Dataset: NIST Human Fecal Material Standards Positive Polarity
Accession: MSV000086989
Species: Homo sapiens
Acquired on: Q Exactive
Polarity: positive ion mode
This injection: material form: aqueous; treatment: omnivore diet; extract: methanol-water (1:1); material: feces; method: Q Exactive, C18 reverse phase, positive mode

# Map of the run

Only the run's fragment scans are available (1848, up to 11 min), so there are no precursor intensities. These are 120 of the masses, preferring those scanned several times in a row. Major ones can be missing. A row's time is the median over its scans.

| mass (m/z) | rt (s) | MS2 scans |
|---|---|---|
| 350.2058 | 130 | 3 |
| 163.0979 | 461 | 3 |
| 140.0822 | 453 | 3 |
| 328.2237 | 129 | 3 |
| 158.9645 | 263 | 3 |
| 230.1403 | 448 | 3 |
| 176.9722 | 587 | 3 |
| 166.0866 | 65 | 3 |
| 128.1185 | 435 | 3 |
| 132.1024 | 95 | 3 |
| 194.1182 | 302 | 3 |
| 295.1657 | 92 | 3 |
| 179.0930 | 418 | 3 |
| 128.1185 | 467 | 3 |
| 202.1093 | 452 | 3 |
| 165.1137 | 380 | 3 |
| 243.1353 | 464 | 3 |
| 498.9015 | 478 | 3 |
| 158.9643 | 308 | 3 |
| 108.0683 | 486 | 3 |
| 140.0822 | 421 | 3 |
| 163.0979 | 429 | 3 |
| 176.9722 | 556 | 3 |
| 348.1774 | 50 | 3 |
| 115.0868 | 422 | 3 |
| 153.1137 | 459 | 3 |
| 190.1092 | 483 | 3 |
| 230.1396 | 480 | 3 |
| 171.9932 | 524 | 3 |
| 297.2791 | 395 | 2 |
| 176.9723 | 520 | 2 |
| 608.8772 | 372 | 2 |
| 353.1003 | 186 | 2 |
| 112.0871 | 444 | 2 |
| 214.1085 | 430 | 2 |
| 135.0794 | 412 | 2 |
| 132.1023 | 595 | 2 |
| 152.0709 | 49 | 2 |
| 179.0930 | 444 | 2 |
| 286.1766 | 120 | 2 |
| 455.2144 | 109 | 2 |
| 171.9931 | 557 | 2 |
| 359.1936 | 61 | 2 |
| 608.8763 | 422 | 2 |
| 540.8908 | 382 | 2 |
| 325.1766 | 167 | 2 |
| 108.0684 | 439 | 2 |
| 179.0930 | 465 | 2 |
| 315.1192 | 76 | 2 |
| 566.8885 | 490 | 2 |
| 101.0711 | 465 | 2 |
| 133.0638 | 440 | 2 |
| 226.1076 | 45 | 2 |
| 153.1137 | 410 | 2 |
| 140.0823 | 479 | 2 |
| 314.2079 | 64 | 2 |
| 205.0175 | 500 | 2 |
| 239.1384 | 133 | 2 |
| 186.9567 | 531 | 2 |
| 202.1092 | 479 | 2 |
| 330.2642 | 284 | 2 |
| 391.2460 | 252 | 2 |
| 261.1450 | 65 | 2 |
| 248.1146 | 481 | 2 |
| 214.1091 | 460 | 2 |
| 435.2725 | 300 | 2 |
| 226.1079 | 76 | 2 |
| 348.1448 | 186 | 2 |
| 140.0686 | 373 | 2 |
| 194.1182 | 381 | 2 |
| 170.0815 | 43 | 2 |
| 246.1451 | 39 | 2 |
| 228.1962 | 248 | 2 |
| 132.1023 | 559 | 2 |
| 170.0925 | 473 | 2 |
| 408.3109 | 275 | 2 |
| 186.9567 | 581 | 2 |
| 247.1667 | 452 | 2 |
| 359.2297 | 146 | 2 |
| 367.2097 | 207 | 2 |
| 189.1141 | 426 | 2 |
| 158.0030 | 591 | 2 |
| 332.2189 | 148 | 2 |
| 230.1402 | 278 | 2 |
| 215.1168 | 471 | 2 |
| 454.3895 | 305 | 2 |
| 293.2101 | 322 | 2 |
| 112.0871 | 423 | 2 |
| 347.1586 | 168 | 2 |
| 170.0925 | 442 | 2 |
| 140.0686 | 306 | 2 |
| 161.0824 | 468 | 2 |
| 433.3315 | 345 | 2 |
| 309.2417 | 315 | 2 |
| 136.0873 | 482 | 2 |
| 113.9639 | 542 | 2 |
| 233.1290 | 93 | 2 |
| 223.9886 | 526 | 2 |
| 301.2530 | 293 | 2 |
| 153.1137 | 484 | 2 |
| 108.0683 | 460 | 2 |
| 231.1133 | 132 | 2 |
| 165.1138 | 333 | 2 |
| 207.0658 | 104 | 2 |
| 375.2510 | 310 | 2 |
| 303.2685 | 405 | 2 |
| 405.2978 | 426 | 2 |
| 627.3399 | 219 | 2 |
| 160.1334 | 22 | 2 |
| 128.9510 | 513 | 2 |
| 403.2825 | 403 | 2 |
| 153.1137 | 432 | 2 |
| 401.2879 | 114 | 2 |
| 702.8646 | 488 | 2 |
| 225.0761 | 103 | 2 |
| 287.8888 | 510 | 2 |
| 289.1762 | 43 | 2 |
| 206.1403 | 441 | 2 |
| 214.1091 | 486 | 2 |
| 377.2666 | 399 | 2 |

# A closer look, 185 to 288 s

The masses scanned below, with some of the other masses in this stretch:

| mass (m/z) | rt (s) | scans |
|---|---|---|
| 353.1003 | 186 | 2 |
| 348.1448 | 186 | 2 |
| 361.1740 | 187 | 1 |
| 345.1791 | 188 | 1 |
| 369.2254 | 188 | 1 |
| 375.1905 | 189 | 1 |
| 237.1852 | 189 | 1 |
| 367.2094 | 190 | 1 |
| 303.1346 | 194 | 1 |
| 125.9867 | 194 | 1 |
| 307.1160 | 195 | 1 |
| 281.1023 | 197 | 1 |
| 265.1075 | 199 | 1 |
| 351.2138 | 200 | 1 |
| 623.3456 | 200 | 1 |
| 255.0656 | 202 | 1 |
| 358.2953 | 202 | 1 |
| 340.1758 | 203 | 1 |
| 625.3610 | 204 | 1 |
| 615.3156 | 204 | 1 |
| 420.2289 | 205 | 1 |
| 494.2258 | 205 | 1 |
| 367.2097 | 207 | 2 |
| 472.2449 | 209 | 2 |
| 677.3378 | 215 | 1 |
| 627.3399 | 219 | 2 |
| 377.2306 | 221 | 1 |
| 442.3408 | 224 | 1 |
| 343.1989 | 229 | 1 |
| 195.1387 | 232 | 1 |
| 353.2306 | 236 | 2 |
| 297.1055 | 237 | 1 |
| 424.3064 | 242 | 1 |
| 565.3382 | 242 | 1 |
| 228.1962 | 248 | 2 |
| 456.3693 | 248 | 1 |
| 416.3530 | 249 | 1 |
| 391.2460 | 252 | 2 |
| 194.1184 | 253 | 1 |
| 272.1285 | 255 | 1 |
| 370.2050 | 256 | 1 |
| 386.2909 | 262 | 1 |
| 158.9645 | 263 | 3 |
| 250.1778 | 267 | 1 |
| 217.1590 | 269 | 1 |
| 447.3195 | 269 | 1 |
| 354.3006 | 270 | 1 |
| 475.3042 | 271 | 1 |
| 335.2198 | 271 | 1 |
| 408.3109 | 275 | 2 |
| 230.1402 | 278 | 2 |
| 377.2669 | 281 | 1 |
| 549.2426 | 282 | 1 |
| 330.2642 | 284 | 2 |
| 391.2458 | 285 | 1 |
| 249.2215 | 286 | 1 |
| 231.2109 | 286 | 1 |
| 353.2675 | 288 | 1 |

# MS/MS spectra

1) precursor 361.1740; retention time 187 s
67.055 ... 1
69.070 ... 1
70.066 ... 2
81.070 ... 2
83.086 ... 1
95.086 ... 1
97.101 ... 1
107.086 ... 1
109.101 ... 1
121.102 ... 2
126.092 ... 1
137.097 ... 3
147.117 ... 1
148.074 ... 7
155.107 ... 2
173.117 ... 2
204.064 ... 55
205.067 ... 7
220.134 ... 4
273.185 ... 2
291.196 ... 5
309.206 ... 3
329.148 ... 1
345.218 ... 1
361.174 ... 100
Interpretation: Best ion formula, uncertain: C17H26N2NaO5+. This ion alone may not settle the call. Estimated probability 0.89.
Assigned peaks:
  81.070 C6H9+
  137.097 C9H13O+
  148.074 C7H11NNaO+
  204.064 C9H11NNaO3+
  220.134 C13H18NO2+
  361.174 C17H26N2NaO5+ (precursor)

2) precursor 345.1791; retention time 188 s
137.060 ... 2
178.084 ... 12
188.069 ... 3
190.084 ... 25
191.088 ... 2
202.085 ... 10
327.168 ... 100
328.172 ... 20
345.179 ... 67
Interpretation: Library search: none. Formula candidates: C17H26N2NaO4+ 0.48. Losses from the precursor: H2O to 327.168.

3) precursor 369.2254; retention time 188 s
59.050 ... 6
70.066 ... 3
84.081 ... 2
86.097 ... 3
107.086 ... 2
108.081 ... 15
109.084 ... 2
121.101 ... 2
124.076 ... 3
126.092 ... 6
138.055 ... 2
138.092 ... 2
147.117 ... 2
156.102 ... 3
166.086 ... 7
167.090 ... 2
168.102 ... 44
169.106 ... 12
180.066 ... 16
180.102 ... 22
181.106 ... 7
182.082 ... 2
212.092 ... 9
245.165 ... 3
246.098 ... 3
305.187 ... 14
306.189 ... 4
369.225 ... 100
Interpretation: Best ion formula, uncertain: C18H34NaO6+. This ion alone may not settle the call. Much of the strong signal is not assigned to this ion.

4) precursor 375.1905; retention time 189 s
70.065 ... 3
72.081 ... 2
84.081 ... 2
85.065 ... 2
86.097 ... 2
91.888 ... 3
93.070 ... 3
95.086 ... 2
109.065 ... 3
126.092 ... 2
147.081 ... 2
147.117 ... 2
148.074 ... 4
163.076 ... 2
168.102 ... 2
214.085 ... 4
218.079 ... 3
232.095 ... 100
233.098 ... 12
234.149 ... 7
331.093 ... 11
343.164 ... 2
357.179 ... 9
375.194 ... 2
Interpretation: Best ion formula, uncertain: C20H27N2O5+.

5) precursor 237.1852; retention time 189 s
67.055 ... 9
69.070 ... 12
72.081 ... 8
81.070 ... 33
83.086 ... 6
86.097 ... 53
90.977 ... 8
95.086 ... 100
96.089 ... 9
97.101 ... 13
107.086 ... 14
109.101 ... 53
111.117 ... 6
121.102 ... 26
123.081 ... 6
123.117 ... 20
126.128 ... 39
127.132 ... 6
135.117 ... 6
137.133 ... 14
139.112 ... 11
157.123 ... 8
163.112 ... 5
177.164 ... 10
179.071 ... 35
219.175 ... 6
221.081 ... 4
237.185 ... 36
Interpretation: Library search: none. Formula: undetermined. Losses from the precursor: C2H4O2 to 177.164. Small ions: 157.123 C9H17O2+, 139.112 C9H15O+, 137.133 C10H17+, 135.117 C10H15+, 123.117 C9H15+, 123.081 C8H11O+, 121.102 C9H13+, 111.117 C8H15+, 109.101 C8H13+, 107.086 C8H11+, 97.101 C7H13+, 95.086 C7H11+, 86.097 C5H12N+, 83.086 C6H11+, 81.070 C6H9+, 72.081 C4H10N+, 69.070 C5H9+, 67.055 C5H7+. Possible markers: 86.097 (leucine or isoleucine immonium).

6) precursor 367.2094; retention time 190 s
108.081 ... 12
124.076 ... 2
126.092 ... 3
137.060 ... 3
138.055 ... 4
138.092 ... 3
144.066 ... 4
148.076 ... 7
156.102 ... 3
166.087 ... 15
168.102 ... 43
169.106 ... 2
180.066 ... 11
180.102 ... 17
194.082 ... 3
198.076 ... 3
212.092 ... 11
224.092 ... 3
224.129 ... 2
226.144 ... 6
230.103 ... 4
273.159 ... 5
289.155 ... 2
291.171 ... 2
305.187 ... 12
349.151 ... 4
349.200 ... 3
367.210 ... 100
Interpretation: Best ion formula, uncertain: C18H32NaO6+. This ion alone may not settle the call. Much of the strong signal is not assigned to this ion.

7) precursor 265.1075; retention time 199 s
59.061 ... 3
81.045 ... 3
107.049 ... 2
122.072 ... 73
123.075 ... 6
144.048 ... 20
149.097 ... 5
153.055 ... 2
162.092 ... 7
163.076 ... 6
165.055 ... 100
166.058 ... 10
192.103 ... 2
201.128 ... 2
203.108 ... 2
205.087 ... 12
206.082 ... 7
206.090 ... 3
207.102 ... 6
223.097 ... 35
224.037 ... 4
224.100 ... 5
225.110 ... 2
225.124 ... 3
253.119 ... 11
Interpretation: Best ion formula, uncertain: C14H17O5+. Estimated probability 0.56.
Assigned peaks:
  149.097 C10H13O+
  163.076 C10H11O2+
  165.055 C9H9O3+
  205.087 C12H13O3+ (loss of C2H4O2)
  207.102 C12H15O3+ (loss of C2H2O2)
  223.097 C12H15O4+ (loss of C2H2O)

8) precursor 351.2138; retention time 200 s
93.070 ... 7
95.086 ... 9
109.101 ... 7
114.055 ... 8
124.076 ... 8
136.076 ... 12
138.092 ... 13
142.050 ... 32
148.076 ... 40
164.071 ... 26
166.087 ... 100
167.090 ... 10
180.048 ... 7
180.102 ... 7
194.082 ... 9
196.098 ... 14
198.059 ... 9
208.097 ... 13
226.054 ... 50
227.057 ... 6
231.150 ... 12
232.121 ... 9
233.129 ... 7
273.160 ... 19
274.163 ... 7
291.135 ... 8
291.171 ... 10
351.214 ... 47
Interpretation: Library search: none. Formula: undetermined. Small ions: 142.050 C6H8NO3+, 138.092 C8H12NO+, 136.076 C8H10NO+, 124.076 C7H10NO+, 114.055 C5H8NO2+, 109.101 C8H13+, 95.086 C7H11+, 93.070 C7H9+.

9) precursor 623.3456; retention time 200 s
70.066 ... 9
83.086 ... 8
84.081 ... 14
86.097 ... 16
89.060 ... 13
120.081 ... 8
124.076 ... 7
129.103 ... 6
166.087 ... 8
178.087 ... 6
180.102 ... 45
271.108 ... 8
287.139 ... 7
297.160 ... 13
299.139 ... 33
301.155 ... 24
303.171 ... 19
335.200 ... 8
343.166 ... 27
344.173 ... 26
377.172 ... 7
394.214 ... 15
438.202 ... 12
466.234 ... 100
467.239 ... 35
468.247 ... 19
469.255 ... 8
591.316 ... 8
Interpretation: Best ion formula, uncertain: C34H47N4O7+. Estimated probability 0.66.
Assigned peaks:
  70.066 C4H8N+
  83.086 C6H11+
  84.081 C5H10N+
  86.097 C5H12N+
  120.081 C8H10N+
  124.076 C7H10NO+
  129.103 C6H13N2O+
  166.087 C9H12NO2+
  178.087 C10H12NO2+
  180.102 C10H14NO2+
  271.108 C15H15N2O3+
  287.139 C16H19N2O3+
  297.160 C18H21N2O2+
  299.139 C17H19N2O3+
  301.155 C17H21N2O3+
  303.171 C17H23N2O3+
  343.166 C19H23N2O4+
  344.173 C16H26NO7+
  377.172 C19H25N2O6+
  394.214 C23H28N3O3+
  438.202 C24H28N3O5+
  466.234 C26H32N3O5+
  591.316 C33H43N4O6+ (loss of CH4O)

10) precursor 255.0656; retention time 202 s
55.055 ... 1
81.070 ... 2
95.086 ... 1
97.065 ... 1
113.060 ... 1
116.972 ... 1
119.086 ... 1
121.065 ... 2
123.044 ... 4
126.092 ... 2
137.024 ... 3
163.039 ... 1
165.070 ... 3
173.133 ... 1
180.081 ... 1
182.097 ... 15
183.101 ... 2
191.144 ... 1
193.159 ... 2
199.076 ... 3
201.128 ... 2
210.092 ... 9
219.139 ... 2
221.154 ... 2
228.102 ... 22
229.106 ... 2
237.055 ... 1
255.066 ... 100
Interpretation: Ion formula C15H11O4+; adduct and structure open. A better scan would help confirm this.

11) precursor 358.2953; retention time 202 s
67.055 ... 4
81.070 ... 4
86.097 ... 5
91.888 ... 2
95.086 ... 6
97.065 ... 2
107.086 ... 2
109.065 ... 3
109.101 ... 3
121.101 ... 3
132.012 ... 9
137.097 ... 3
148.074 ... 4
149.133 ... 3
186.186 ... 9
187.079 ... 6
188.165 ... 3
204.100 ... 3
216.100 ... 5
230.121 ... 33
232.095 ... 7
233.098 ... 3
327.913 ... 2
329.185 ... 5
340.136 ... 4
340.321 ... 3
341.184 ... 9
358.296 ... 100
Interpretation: Best ion formula, uncertain: C20H40NO4+. This spectrum alone may not be enough to confirm it.

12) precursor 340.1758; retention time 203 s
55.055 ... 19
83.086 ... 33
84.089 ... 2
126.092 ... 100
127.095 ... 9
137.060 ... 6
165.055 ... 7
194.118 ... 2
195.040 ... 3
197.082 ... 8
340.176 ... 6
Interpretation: Best ion formula, uncertain: C17H26NO6+. Estimated probability 0.86.
Assigned peaks:
  55.055 C4H7+
  83.086 C6H11+
  126.092 C7H12NO+
  137.060 C8H9O2+
  165.055 C9H9O3+
  197.082 C10H13O4+
  340.176 C17H26NO6+ (precursor)

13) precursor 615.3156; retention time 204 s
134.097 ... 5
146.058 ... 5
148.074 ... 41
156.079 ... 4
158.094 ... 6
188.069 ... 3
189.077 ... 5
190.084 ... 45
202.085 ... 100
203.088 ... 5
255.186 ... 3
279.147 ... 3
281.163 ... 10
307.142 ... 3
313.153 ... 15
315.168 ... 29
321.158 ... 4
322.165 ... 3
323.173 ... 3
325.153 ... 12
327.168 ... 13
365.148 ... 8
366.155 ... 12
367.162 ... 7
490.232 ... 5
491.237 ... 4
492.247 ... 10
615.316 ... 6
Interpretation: Tentatively Urobilinogen, CCC1=C(C)C(Cc2[nH]c(Cc3[nH]c(CC4NC(=O)C(C)=C4CC)c(C)c3CCC(=O)O)c(CCC(=O)O)c2C)NC1=O (C33H44N4O6, [M+Na]+). Estimated probability 0.63. Likely class: Tetrapyrroles and derivatives.
Structure candidates for C33H44N4O6 [M+Na]+, most likely first:
  Urobilinogen, CCC1=C(C)C(Cc2[nH]c(Cc3[nH]c(CC4NC(=O)C(C)=C4CC)c(C)c3CCC(=O)O)c(CCC(=O)O)c2C)NC1=O 0.63
  CCC1=C(C)C(Cc2[nH]c(Cc3[nH]c(CC4NC(=O)C(CC)=C4C)c(C)c3CCC(=O)O)c(CCC(=O)O)c2C)NC1=O 0.04
  not listed 0.33
Assigned peaks:
  134.097 C9H12N+
  146.058 C7H9NNaO+
  148.074 C7H11NNaO+
  158.094 C9H13NNa+
  190.084 C9H13NNaO2+
  202.085 C10H13NNaO2+
  490.232 C26H33N3NaO5+
  492.247 C26H35N3NaO5+
  615.316 C33H44N4NaO6+ (precursor)

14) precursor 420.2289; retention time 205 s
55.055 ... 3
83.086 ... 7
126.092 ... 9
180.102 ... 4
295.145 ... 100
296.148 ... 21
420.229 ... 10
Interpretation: Ion C25H30N3O3+, likely [M+H]+ of C25H29N3O3; structure open. Estimated probability 0.70.
Assigned peaks:
  83.086 C6H11+
  126.092 C7H12NO+
  295.145 C18H19N2O2+
  420.229 C25H30N3O3+ (precursor)

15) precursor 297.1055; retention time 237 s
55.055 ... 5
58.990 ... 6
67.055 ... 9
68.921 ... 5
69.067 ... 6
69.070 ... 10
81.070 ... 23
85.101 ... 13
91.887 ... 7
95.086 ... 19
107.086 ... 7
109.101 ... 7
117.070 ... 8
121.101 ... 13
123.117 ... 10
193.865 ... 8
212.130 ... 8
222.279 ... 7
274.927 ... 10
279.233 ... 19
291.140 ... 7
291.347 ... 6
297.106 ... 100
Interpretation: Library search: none. Formula: undetermined. Small ions: 117.070 C9H9+, 107.086 C8H11+, 95.086 C7H11+, 85.101 C6H13+, 81.070 C6H9+, 69.070 C5H9+, 67.055 C5H7+, 55.055 C4H7+.

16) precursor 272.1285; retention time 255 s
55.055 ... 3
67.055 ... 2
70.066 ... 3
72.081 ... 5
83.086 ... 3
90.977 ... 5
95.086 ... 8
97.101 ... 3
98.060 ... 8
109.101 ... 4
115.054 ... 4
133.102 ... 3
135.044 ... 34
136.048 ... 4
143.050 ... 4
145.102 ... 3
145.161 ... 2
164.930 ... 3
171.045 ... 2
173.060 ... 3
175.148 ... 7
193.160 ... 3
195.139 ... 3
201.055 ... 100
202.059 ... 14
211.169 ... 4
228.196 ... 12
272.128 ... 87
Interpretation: Ion formula C16H18NO3+; adduct and structure open. Estimated probability 1.00.
Assigned peaks:
  72.081 C4H10N+
  95.086 C7H11+
  98.060 C5H8NO+
  109.101 C8H13+
  115.054 C9H7+
  135.044 C8H7O2+
  201.055 C12H9O3+ (loss of C4H9N)
  272.128 C16H18NO3+ (precursor)

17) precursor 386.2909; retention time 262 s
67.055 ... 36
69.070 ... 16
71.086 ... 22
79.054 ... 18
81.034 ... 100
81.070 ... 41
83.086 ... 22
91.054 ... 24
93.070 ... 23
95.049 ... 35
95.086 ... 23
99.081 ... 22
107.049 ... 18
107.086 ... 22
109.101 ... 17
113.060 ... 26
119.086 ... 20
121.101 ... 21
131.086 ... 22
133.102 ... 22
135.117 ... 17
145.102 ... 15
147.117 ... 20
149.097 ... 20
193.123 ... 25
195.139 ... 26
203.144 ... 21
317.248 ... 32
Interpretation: Ion C21H40NO5+, likely [M+NH4]+ of C21H36O5; structure open. Estimated probability 0.94.
Assigned peaks:
  67.055 C5H7+
  69.070 C5H9+
  71.086 C5H11+
  79.054 C6H7+
  81.034 C5H5O+
  81.070 C6H9+
  83.086 C6H11+
  91.054 C7H7+
  93.070 C7H9+
  95.049 C6H7O+
  95.086 C7H11+
  99.081 C6H11O+
  107.049 C7H7O+
  107.086 C8H11+
  109.101 C8H13+
  113.060 C6H9O2+
  119.086 C9H11+
  121.101 C9H13+
  131.086 C10H11+
  133.102 C10H13+
  135.117 C10H15+
  145.102 C11H13+
  147.117 C11H15+
  149.097 C10H13O+
  193.123 C12H17O2+
  195.139 C12H19O2+
  203.144 C14H19O+

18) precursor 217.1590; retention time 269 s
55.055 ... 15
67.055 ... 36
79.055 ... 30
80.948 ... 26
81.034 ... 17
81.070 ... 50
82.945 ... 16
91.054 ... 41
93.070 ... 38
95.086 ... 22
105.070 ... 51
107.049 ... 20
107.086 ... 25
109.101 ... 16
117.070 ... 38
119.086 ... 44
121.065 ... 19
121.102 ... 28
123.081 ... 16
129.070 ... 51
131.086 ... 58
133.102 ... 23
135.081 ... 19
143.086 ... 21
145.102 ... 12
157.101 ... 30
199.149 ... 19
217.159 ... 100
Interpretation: Level 4: C15H21O+.
Assigned peaks:
  55.055 C4H7+
  67.055 C5H7+
  79.055 C6H7+
  81.034 C5H5O+
  81.070 C6H9+
  91.054 C7H7+
  93.070 C7H9+
  95.086 C7H11+
  105.070 C8H9+
  107.049 C7H7O+
  107.086 C8H11+
  109.101 C8H13+
  117.070 C9H9+
  119.086 C9H11+ (loss of C6H10O)
  121.065 C8H9O+ (loss of C7H12)
  121.102 C9H13+ (loss of C6H8O)
  123.081 C8H11O+ (loss of C7H10)
  129.070 C10H9+ (loss of C5H12O)
  131.086 C10H11+ (loss of C5H10O)
  133.102 C10H13+ (loss of C5H8O)
  135.081 C9H11O+ (loss of C6H10)
  143.086 C11H11+ (loss of C4H10O)
  145.102 C11H13+ (loss of C4H8O)
  157.101 C12H13+ (loss of C3H8O)
  199.149 C15H19+ (loss of H2O)
  217.159 C15H21O+ (precursor)

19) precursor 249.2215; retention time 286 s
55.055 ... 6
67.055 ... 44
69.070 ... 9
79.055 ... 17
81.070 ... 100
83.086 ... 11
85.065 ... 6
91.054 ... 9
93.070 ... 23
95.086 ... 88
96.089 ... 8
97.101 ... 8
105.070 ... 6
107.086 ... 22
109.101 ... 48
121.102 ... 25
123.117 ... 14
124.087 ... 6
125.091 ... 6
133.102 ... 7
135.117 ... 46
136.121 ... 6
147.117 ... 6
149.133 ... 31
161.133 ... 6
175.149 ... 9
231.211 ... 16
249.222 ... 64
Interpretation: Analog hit: FA 16:1 | [M+H-H2O]+ | delta +12.0000 | +C. Ion formula C17H29O+. The formula is firmer than the structure.
Assigned peaks:
  55.055 C4H7+
  67.055 C5H7+
  69.070 C5H9+
  79.055 C6H7+
  81.070 C6H9+
  83.086 C6H11+
  85.065 C5H9O+
  91.054 C7H7+
  93.070 C7H9+
  95.086 C7H11+
  97.101 C7H13+
  105.070 C8H9+
  107.086 C8H11+
  109.101 C8H13+
  121.102 C9H13+
  123.117 C9H15+
  133.102 C10H13+
  135.117 C10H15+
  147.117 C11H15+
  149.133 C11H17+
  161.133 C12H17+ (loss of C5H12O)
  175.149 C13H19+ (loss of C4H10O)
  231.211 C17H27+ (loss of H2O)
  249.222 C17H29O+ (precursor)

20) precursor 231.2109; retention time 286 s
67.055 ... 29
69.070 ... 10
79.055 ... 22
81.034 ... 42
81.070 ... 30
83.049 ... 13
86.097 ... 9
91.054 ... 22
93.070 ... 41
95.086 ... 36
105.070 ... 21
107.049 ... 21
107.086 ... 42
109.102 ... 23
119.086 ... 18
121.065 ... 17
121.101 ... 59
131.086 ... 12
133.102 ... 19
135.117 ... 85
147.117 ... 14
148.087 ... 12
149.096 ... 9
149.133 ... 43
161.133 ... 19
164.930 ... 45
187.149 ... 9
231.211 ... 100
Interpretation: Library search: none. Formula: undetermined. Small ions: 161.133 C12H17+, 149.133 C11H17+, 147.117 C11H15+, 135.117 C10H15+, 133.102 C10H13+, 131.086 C10H11+, 121.101 C9H13+, 119.086 C9H11+, 109.102 C8H13+, 107.086 C8H11+, 105.070 C8H9+, 95.086 C7H11+, 93.070 C7H9+, 91.054 C7H7+, 81.070 C6H9+, 79.055 C6H7+, 69.070 C5H9+, 67.055 C5H7+. Possible markers: 91.054 (benzyl or tropylium).

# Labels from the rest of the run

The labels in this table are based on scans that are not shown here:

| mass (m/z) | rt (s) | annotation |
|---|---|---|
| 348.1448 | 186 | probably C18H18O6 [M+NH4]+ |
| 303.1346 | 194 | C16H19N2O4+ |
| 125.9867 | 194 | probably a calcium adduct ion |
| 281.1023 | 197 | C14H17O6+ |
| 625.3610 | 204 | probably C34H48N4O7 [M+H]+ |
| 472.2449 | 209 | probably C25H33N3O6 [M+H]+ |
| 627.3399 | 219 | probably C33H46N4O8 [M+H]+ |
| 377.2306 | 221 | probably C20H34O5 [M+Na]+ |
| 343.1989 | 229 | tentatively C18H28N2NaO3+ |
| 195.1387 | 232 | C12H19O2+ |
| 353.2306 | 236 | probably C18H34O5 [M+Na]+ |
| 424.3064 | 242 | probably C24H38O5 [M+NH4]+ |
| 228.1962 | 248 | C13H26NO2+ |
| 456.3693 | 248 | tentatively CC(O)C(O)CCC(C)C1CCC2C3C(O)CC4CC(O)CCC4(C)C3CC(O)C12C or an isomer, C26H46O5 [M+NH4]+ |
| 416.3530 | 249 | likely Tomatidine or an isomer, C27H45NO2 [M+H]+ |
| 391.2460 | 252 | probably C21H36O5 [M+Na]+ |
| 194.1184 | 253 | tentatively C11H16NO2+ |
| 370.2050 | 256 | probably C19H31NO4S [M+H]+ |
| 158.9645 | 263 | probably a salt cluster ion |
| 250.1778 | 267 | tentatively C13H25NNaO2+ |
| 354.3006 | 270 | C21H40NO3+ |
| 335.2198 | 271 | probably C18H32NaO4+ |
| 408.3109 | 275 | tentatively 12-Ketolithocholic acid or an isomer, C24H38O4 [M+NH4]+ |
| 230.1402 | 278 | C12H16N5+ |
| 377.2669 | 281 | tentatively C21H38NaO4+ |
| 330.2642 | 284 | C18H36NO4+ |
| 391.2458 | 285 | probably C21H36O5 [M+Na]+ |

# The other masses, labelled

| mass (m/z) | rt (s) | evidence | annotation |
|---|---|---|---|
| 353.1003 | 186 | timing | probably [M+Na]+ of the molecule that gives 348.1448 (C18H18O6) |
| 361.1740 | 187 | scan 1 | tentatively C17H26N2NaO5+ |
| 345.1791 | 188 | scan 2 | unknown |
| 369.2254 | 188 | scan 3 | tentatively C18H34NaO6+ (the spectrum may be mixed) |
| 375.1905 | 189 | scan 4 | tentatively C20H27N2O5+ |
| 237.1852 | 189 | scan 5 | unknown |
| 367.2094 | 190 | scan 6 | tentatively C18H32NaO6+ (the spectrum may be mixed) |
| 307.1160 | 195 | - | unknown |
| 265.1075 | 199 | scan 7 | tentatively C14H17O5+ |
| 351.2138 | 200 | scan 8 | unknown |
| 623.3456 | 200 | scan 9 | tentatively C34H47N4O7+ |
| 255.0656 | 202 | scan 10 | probably C15H11O4+ |
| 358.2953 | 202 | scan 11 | tentatively C20H40NO4+ |
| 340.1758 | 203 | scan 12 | tentatively C17H26NO6+ |
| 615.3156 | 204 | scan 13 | tentatively Urobilinogen, C33H44N4O6 [M+Na]+ |
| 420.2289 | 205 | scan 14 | probably C25H29N3O3 [M+H]+ |
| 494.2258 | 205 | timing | probably [M+Na]+ of the molecule that gives 472.2449 (C25H33N3O6) |
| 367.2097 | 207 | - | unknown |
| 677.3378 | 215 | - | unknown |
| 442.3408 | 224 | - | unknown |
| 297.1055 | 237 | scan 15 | unknown |
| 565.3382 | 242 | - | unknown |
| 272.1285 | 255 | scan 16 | C16H18NO3+ |
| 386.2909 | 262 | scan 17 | probably C21H36O5 [M+NH4]+ |
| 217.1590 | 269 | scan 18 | C15H21O+ |
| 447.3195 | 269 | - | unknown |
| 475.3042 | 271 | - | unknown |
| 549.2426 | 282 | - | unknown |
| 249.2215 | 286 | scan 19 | C17H29O+ |
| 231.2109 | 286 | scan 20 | unknown |
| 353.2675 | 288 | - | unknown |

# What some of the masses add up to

- At 186 s, 2 masses probably come from one molecule, C18H18O6: 348.1448 [M+NH4]+ and 353.1003 [M+Na]+.
- At 209 s, 2 masses probably come from one molecule, C25H33N3O6: 472.2449 [M+H]+ and 494.2258 [M+Na]+.